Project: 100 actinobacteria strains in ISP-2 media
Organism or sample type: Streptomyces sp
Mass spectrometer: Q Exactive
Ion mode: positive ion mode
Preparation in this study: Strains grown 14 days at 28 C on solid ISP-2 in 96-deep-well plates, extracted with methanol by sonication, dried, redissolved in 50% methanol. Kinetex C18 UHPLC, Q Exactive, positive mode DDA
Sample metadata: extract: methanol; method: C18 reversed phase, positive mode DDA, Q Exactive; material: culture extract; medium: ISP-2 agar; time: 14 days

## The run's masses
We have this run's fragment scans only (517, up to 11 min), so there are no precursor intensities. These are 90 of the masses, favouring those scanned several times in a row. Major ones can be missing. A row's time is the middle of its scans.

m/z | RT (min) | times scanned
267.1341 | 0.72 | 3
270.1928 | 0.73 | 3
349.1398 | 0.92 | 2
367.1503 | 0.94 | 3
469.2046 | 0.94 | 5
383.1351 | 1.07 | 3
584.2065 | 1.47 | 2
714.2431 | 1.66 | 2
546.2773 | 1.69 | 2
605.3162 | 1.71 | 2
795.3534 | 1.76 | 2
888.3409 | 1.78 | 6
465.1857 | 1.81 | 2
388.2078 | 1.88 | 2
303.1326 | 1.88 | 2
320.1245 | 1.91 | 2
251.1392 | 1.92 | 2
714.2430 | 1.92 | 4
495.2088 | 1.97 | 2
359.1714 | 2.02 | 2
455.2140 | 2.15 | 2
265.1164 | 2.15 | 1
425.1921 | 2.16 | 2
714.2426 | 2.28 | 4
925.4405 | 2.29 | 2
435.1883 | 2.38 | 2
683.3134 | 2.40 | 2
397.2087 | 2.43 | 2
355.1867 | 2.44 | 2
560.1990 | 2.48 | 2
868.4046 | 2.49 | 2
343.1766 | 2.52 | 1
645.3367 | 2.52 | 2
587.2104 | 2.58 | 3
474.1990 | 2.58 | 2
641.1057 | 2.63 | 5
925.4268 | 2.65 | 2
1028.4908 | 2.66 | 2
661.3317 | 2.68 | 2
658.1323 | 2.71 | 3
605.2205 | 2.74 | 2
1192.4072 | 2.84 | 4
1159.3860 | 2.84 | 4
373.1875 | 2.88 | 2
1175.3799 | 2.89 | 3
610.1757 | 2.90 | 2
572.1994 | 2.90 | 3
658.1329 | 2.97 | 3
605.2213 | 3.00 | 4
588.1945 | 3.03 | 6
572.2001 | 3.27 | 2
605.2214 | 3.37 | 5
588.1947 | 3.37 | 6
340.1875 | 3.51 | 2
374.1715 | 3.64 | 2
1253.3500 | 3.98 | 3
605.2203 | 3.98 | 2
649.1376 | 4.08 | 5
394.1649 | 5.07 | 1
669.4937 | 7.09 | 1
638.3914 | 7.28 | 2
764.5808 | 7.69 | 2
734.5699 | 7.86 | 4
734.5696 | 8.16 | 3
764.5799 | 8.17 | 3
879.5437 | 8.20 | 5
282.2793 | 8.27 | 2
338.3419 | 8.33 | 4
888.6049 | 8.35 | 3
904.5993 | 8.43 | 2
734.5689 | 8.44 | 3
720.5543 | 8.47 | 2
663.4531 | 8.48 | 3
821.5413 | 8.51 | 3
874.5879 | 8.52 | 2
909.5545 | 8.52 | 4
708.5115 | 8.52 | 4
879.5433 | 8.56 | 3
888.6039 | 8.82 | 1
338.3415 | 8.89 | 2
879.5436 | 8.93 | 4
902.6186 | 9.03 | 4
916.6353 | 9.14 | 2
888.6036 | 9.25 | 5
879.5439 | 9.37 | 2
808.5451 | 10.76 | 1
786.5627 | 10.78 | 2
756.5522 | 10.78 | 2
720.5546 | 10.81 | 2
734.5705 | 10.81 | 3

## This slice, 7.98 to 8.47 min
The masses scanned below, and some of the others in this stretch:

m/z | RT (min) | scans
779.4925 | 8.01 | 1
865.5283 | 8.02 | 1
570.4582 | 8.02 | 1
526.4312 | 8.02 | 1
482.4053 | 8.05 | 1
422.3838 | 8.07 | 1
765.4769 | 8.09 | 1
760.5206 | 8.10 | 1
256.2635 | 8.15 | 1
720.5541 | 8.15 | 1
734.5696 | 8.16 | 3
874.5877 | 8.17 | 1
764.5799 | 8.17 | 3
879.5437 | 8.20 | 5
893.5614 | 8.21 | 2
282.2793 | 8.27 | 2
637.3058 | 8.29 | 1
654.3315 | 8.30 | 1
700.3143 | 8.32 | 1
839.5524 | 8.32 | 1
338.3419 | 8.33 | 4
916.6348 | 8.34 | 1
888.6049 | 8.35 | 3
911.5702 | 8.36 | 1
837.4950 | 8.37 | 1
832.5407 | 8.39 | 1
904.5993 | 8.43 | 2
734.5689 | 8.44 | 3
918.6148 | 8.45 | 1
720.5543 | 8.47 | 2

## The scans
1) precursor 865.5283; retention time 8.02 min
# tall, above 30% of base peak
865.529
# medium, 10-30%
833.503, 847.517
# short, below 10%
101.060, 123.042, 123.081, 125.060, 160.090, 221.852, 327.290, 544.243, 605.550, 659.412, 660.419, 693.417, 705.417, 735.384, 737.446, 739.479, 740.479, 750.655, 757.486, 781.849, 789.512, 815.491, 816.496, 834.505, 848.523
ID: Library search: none. Formula: undetermined. Mass differences fit H2O to 847.517, CH4O to 833.503. Low-mass fragments fit 123.081 C8H11O+.

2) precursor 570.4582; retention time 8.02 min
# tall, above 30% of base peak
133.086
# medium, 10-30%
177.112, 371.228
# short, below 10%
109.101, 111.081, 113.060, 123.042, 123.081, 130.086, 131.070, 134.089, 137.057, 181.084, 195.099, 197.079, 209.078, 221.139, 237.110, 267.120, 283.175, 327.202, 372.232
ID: C29H64NO9+; most likely C29H60O9 as [M+NH4]+. No structure assigned. Estimated probability 0.90.
Annotated peaks:
371.228 C16H35O9+
327.202 C14H31O8+
283.175 C12H27O7+
221.139 C10H21O5+
177.112 C8H17O4+
133.086 C6H13O3+
123.081 C8H11O+
Candidates for C29H60O9 [M+NH4]+, with the chance of each:
CCCCCCCCCCCC(C)OCCOCCOCCOCCOCCOCCOCCOCCO 0.27
CCCCCCCCCCCCCOCCOCCOCCOCCOCCOCCOCCOCCO 0.18
not listed 0.55

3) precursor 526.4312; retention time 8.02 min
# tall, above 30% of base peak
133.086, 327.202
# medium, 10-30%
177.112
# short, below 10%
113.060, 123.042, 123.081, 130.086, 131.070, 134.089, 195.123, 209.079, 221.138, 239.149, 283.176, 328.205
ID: C27H60NO8+; most likely C27H56O8 as [M+NH4]+. No structure assigned. Estimated probability 0.98.
Annotated peaks:
327.202 C14H31O8+
283.176 C12H27O7+
239.149 C10H23O6+
Candidates for C27H56O8 [M+NH4]+, with the chance of each:
CCCCCCCCCCCCCOCCOCCOCCOCCOCCOCCOCCO 0.17
CCCCCCCCCCCC(C)OCCOCCOCCOCCOCCOCCOCCO (in silico) 0.09
not listed 0.74

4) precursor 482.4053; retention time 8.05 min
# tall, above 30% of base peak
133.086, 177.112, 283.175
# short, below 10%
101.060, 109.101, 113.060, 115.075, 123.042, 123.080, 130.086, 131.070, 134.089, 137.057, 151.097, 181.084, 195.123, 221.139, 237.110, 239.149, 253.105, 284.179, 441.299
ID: C25H56NO7+; most likely C25H52O7 as [M+NH4]+. No structure assigned. Estimated probability 0.88. Likely class: Organooxygen compounds.
Annotated peaks:
283.175 C12H27O7+
239.149 C10H23O6+
195.123 C8H19O5+
123.080 C8H11O+
Candidates for C25H52O7 [M+NH4]+, with the chance of each:
CCCCCCCCCCCCCOCCOCCOCCOCCOCCOCCO 0.24
CCCCCCCCCCCC(C)OCCOCCOCCOCCOCCOCCO (in silico) 0.08
not listed 0.68

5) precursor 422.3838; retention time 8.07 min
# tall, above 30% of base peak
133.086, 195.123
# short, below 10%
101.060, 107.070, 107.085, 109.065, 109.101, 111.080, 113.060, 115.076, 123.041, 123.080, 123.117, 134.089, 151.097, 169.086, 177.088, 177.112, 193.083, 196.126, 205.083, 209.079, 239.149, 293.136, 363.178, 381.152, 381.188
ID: C23H52NO5+; most likely C23H48O5 as [M+NH4]+. No structure assigned. Estimated probability 0.83.
Annotated peaks:
195.123 C8H19O5+
151.097 C6H15O4+
123.080 C8H11O+
115.076 C6H11O2+
Candidates for C23H48O5 [M+NH4]+, with the chance of each:
2-[2-[2-(2-pentadecoxyethoxy)ethoxy]ethoxy]ethanol, CCCCCCCCCCCCCCCOCCOCCOCCOCCO 0.48
not listed 0.52

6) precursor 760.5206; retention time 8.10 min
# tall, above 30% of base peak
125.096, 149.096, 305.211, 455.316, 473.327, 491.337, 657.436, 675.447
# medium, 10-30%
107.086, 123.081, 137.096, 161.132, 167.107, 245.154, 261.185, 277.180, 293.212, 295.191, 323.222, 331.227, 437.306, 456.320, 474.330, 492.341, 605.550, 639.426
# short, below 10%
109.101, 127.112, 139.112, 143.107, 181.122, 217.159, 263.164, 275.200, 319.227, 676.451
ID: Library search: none. Formula: undetermined. Low-mass fragments fit 161.132 C12H17+, 149.096 C10H13O+, 143.107 C8H15O2+, 139.112 C9H15O+, 137.096 C9H13O+, 127.112 C8H15O+, 125.096 C8H13O+, 123.081 C8H11O+, 109.101 C8H13+, 107.086 C8H11+.

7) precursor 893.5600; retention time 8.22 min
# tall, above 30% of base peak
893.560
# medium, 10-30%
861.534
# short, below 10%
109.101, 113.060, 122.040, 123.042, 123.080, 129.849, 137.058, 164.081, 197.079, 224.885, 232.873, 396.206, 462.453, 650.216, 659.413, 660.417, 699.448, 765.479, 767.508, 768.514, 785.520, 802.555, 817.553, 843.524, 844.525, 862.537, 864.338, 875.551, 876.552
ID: C47H82NaO14+; most likely C47H82O14 as [M+Na]+. No structure assigned. Estimated probability 0.96. Likely class: Organooxygen compounds.
Annotated peaks:
893.560 C47H82NaO14+ (precursor)
875.551 C47H80NaO13+
861.534 C46H78NaO13+
659.413 C36H60NaO9+
137.058 C6H10NaO2+
123.080 C8H11O+
123.042 C5H8NaO2+

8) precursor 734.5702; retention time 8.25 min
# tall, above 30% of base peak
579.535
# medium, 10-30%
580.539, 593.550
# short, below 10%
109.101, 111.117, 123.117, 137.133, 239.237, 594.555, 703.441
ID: Ion formula C40H81NO8P+; adduct and structure open. Estimated probability 0.99.
Annotated peaks:
593.550 C38H73O4+
579.535 C37H71O4+
123.117 C9H15+
109.101 C8H13+

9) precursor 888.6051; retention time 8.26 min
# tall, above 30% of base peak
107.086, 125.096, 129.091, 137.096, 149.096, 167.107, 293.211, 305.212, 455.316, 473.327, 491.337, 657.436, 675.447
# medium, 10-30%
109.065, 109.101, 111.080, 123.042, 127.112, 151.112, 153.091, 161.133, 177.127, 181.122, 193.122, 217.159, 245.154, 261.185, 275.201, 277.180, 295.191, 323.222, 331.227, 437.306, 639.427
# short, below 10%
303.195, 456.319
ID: C47H86NO14+; most likely C47H82O14 as [M+NH4]+. No structure assigned. Estimated probability 0.98.
Annotated peaks:
491.337 C29H47O6+
473.327 C29H45O5+
455.316 C29H43O4+
437.306 C29H41O3+
331.227 C21H31O3+
323.222 C19H31O4+
305.212 C19H29O3+
303.195 C19H27O3+
295.191 C17H27O4+
293.211 C18H29O3+
277.180 C17H25O3+
275.201 C18H27O2+
261.185 C17H25O2+
245.154 C16H21O2+
217.159 C15H21O+
193.122 C12H17O2+
181.122 C11H17O2+
177.127 C12H17O+
167.107 C10H15O2+
161.133 C12H17+
153.091 C9H13O2+
151.112 C10H15O+
149.096 C10H13O+
137.096 C9H13O+
129.091 C7H13O2+
127.112 C8H15O+
125.096 C8H13O+
111.080 C7H11O+
109.101 C8H13+
109.065 C7H9O+
107.086 C8H11+

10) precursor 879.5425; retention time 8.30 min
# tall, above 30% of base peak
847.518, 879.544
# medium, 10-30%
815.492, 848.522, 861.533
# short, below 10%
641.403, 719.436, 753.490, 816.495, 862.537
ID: C46H80NaO14+; most likely C46H80O14 as [M+Na]+. No structure assigned. Estimated probability 0.94.
Annotated peaks:
879.544 C46H80NaO14+ (precursor)
861.533 C46H78NaO13+
847.518 C45H76NaO13+

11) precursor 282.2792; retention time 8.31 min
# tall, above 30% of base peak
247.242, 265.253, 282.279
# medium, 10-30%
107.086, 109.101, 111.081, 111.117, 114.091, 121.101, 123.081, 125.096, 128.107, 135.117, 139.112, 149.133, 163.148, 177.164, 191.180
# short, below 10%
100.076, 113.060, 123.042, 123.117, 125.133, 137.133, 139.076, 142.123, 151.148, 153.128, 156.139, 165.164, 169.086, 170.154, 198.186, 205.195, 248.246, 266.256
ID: Tentatively the lipid FA 18:1 amide (C18H35NO, [M+H]+). Estimated probability 0.52.
Annotated peaks:
282.279 C18H36NO+ (precursor)
265.253 C18H33O+
247.242 C18H31+
205.195 C15H25+
198.186 C12H24NO+
170.154 C10H20NO+
165.164 C12H21+
156.139 C9H18NO+
153.128 C10H17O+
151.148 C11H19+
149.133 C11H17+
142.123 C8H16NO+
139.112 C9H15O+
137.133 C10H17+
135.117 C10H15+
128.107 C7H14NO+
125.133 C9H17+
125.096 C8H13O+
123.117 C9H15+
123.081 C8H11O+
121.101 C9H13+
114.091 C6H12NO+
111.117 C8H15+
111.081 C7H11O+
109.101 C8H13+
107.086 C8H11+
100.076 C5H10NO+

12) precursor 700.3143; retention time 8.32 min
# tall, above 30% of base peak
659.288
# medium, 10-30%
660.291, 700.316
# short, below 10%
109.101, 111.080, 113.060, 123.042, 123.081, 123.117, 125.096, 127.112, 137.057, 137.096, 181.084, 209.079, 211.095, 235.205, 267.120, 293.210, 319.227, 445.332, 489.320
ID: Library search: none. Formula: undetermined. Low-mass fragments fit 127.112 C8H15O+, 109.101 C8H13+.

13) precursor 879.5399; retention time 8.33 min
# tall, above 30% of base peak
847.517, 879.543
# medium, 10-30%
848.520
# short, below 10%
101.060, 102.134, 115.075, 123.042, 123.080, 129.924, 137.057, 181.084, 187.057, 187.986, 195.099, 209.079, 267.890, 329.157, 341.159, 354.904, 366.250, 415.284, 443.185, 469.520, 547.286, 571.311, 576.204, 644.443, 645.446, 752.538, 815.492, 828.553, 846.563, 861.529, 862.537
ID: C46H80NaO14+; most likely C46H80O14 as [M+Na]+. No structure assigned. Estimated probability 0.90.
Annotated peaks:
879.543 C46H80NaO14+ (precursor)
847.517 C45H76NaO13+
195.099 C9H16NaO3+
137.057 C6H10NaO2+
123.042 C5H8NaO2+

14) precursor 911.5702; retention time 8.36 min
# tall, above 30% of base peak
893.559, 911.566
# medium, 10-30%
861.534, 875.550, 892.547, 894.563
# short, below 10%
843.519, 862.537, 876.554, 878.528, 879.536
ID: Best ion formula, uncertain: C47H84NaO15+. Another ion of the same compound would help confirm this. Estimated probability 0.84.
Annotated peaks:
911.566 C47H84NaO15+ (precursor)
893.559 C47H82NaO14+

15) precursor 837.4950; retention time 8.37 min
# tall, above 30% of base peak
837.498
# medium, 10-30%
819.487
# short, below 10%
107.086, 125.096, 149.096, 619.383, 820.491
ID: C43H74NaO14+; most likely C43H74O14 as [M+Na]+. No structure assigned. Another ion of the same compound would help confirm this. Estimated probability 0.70.
Annotated peaks:
837.498 C43H74NaO14+ (precursor)
819.487 C43H72NaO13+

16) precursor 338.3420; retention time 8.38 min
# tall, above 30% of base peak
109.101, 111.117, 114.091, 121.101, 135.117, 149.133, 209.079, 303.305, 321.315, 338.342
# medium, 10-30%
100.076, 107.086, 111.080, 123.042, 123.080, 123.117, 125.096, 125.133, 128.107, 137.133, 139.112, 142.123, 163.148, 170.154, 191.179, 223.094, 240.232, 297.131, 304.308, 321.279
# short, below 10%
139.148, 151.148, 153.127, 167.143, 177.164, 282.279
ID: C22H43NO, [M+H]+: FA 22:1 amide or an isomer (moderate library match). The chain is known only by its carbons and double bonds.
Annotated peaks:
338.342 C22H44NO+ (precursor)
321.315 C22H41O+
303.305 C22H39+
177.164 C13H21+
170.154 C10H20NO+
167.143 C11H19O+
163.148 C12H19+
153.127 C10H17O+
149.133 C11H17+
142.123 C8H16NO+
139.112 C9H15O+
137.133 C10H17+
135.117 C10H15+
128.107 C7H14NO+
125.096 C8H13O+
123.117 C9H15+
121.101 C9H13+
114.091 C6H12NO+
111.117 C8H15+
109.101 C8H13+
107.086 C8H11+
100.076 C5H10NO+

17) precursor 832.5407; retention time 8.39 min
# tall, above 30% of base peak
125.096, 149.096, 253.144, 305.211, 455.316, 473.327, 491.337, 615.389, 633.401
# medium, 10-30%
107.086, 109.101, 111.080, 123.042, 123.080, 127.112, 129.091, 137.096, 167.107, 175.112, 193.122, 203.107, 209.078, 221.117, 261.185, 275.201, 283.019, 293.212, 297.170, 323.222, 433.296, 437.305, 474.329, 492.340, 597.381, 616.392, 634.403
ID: Elutes with scan 15, and the two masses fit one molecule, C43H74O14, as [M+Na]+ there and [M+NH4]+ here. The ion is then C43H78NO14+.
Annotated peaks:
491.337 C29H47O6+
455.316 C29H43O4+
437.305 C29H41O3+
433.296 C26H41O5+
323.222 C19H31O4+
305.211 C19H29O3+
297.170 C16H25O5+
293.212 C18H29O3+
275.201 C18H27O2+
261.185 C17H25O2+
253.144 C14H21O4+
221.117 C13H17O3+
203.107 C13H15O2+
193.122 C12H17O2+
175.112 C12H15O+
167.107 C10H15O2+
149.096 C10H13O+
137.096 C9H13O+
129.091 C7H13O2+
127.112 C8H15O+
125.096 C8H13O+
123.080 C8H11O+
111.080 C7H11O+
109.101 C8H13+
107.086 C8H11+
Candidates for C43H74O14 [M+NH4]+, with the chance of each:
Lonomycin C, COC1CC2(CCC(C)(C3CCC(C)(C4OC(C5OC(C)(O)C(C)C(OC)C5C)C(OC)C4C)O3)O2)OC(C(C)C2OC(O)(CC(=O)O)C(C)C(OC)C2C)C1C 0.14
not listed 0.86

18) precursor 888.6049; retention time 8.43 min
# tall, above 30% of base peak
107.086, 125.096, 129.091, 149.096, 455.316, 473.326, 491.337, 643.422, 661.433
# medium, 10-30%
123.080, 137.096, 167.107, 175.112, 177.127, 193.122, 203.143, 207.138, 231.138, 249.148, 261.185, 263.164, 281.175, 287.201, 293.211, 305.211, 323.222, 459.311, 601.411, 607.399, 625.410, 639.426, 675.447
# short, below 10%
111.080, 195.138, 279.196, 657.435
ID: [M+NH4]+ of C47H82O14; a weak lead is CCCC(C(=O)O)C(OC)C(C)C1OC2(CCC(C)(C3OC(CCC)(C4OC(C5OC(O)(CO)C(C)CC5C)CC4C)CC3OC3CCC(OC)C(C)O3)O2)CC(OC)C1C or something close to it. Estimated probability 0.50. Likely class: Organooxygen compounds.
Annotated peaks:
491.337 C29H47O6+
473.326 C29H45O5+
459.311 C28H43O5+
455.316 C29H43O4+
323.222 C19H31O4+
305.211 C19H29O3+
293.211 C18H29O3+
287.201 C19H27O2+
281.175 C16H25O4+
279.196 C17H27O3+
263.164 C16H23O3+
261.185 C17H25O2+
249.148 C15H21O3+
231.138 C15H19O2+
207.138 C13H19O2+
203.143 C14H19O+
195.138 C12H19O2+
193.122 C12H17O2+
177.127 C12H17O+
175.112 C12H15O+
167.107 C10H15O2+
149.096 C10H13O+
137.096 C9H13O+
129.091 C7H13O2+
125.096 C8H13O+
123.080 C8H11O+
111.080 C7H11O+
107.086 C8H11+

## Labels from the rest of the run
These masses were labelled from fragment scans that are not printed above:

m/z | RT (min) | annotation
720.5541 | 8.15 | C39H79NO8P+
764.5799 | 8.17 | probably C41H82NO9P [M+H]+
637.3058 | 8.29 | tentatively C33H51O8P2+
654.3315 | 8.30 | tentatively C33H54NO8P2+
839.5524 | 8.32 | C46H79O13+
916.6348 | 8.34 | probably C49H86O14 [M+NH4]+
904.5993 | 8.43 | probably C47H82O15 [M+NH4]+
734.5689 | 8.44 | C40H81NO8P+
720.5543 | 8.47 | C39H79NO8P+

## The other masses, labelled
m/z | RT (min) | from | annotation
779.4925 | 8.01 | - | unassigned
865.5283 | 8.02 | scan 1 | unassigned
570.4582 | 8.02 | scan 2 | probably C29H60O9 [M+NH4]+
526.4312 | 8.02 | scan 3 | probably C27H56O8 [M+NH4]+
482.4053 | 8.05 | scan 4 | probably C25H52O7 [M+NH4]+
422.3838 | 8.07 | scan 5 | probably C23H48O5 [M+NH4]+
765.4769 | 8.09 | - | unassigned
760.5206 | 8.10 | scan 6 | unassigned
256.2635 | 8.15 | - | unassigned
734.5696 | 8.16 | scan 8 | C40H81NO8P+
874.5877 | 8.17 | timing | probably [M+NH4]+ of the molecule that gives 879.5437 (C46H80O14)
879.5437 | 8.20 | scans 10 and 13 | probably C46H80O14 [M+Na]+
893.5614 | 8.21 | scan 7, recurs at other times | probably C47H82O14 [M+Na]+ (perhaps background, or a peak's tail)
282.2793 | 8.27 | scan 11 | tentatively FA 18:1 amide, C18H35NO [M+H]+, usually a lab contaminant
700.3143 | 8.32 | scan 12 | unassigned
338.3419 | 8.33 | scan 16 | tentatively FA 22:1 amide or an isomer, C22H43NO [M+H]+, usually a lab contaminant
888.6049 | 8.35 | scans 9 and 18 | tentatively CCCC(C(=O)O)C(OC)C(C)C1OC2(CCC(C)(C3OC(CCC)(C4OC(C5OC(O)(CO)C(C)CC5C)CC4C)CC3OC3CCC(OC)C(C)O3)O2)CC(OC)C1C or an isomer, C47H82O14 [M+NH4]+
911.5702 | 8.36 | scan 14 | tentatively C47H84NaO15+
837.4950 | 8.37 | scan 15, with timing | probably [M+Na]+ of the molecule that gives 832.5407 (C43H74O14)
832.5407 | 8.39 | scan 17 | probably C43H74O14 [M+NH4]+
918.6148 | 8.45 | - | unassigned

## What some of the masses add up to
- At 8.20 min, 2 masses probably come from one molecule, C46H80O14: 879.5437 [M+Na]+ and 874.5877 [M+NH4]+.
- At 8.39 min, 2 masses probably come from one molecule, C43H74O14: 832.5407 [M+NH4]+ and 837.4950 [M+Na]+.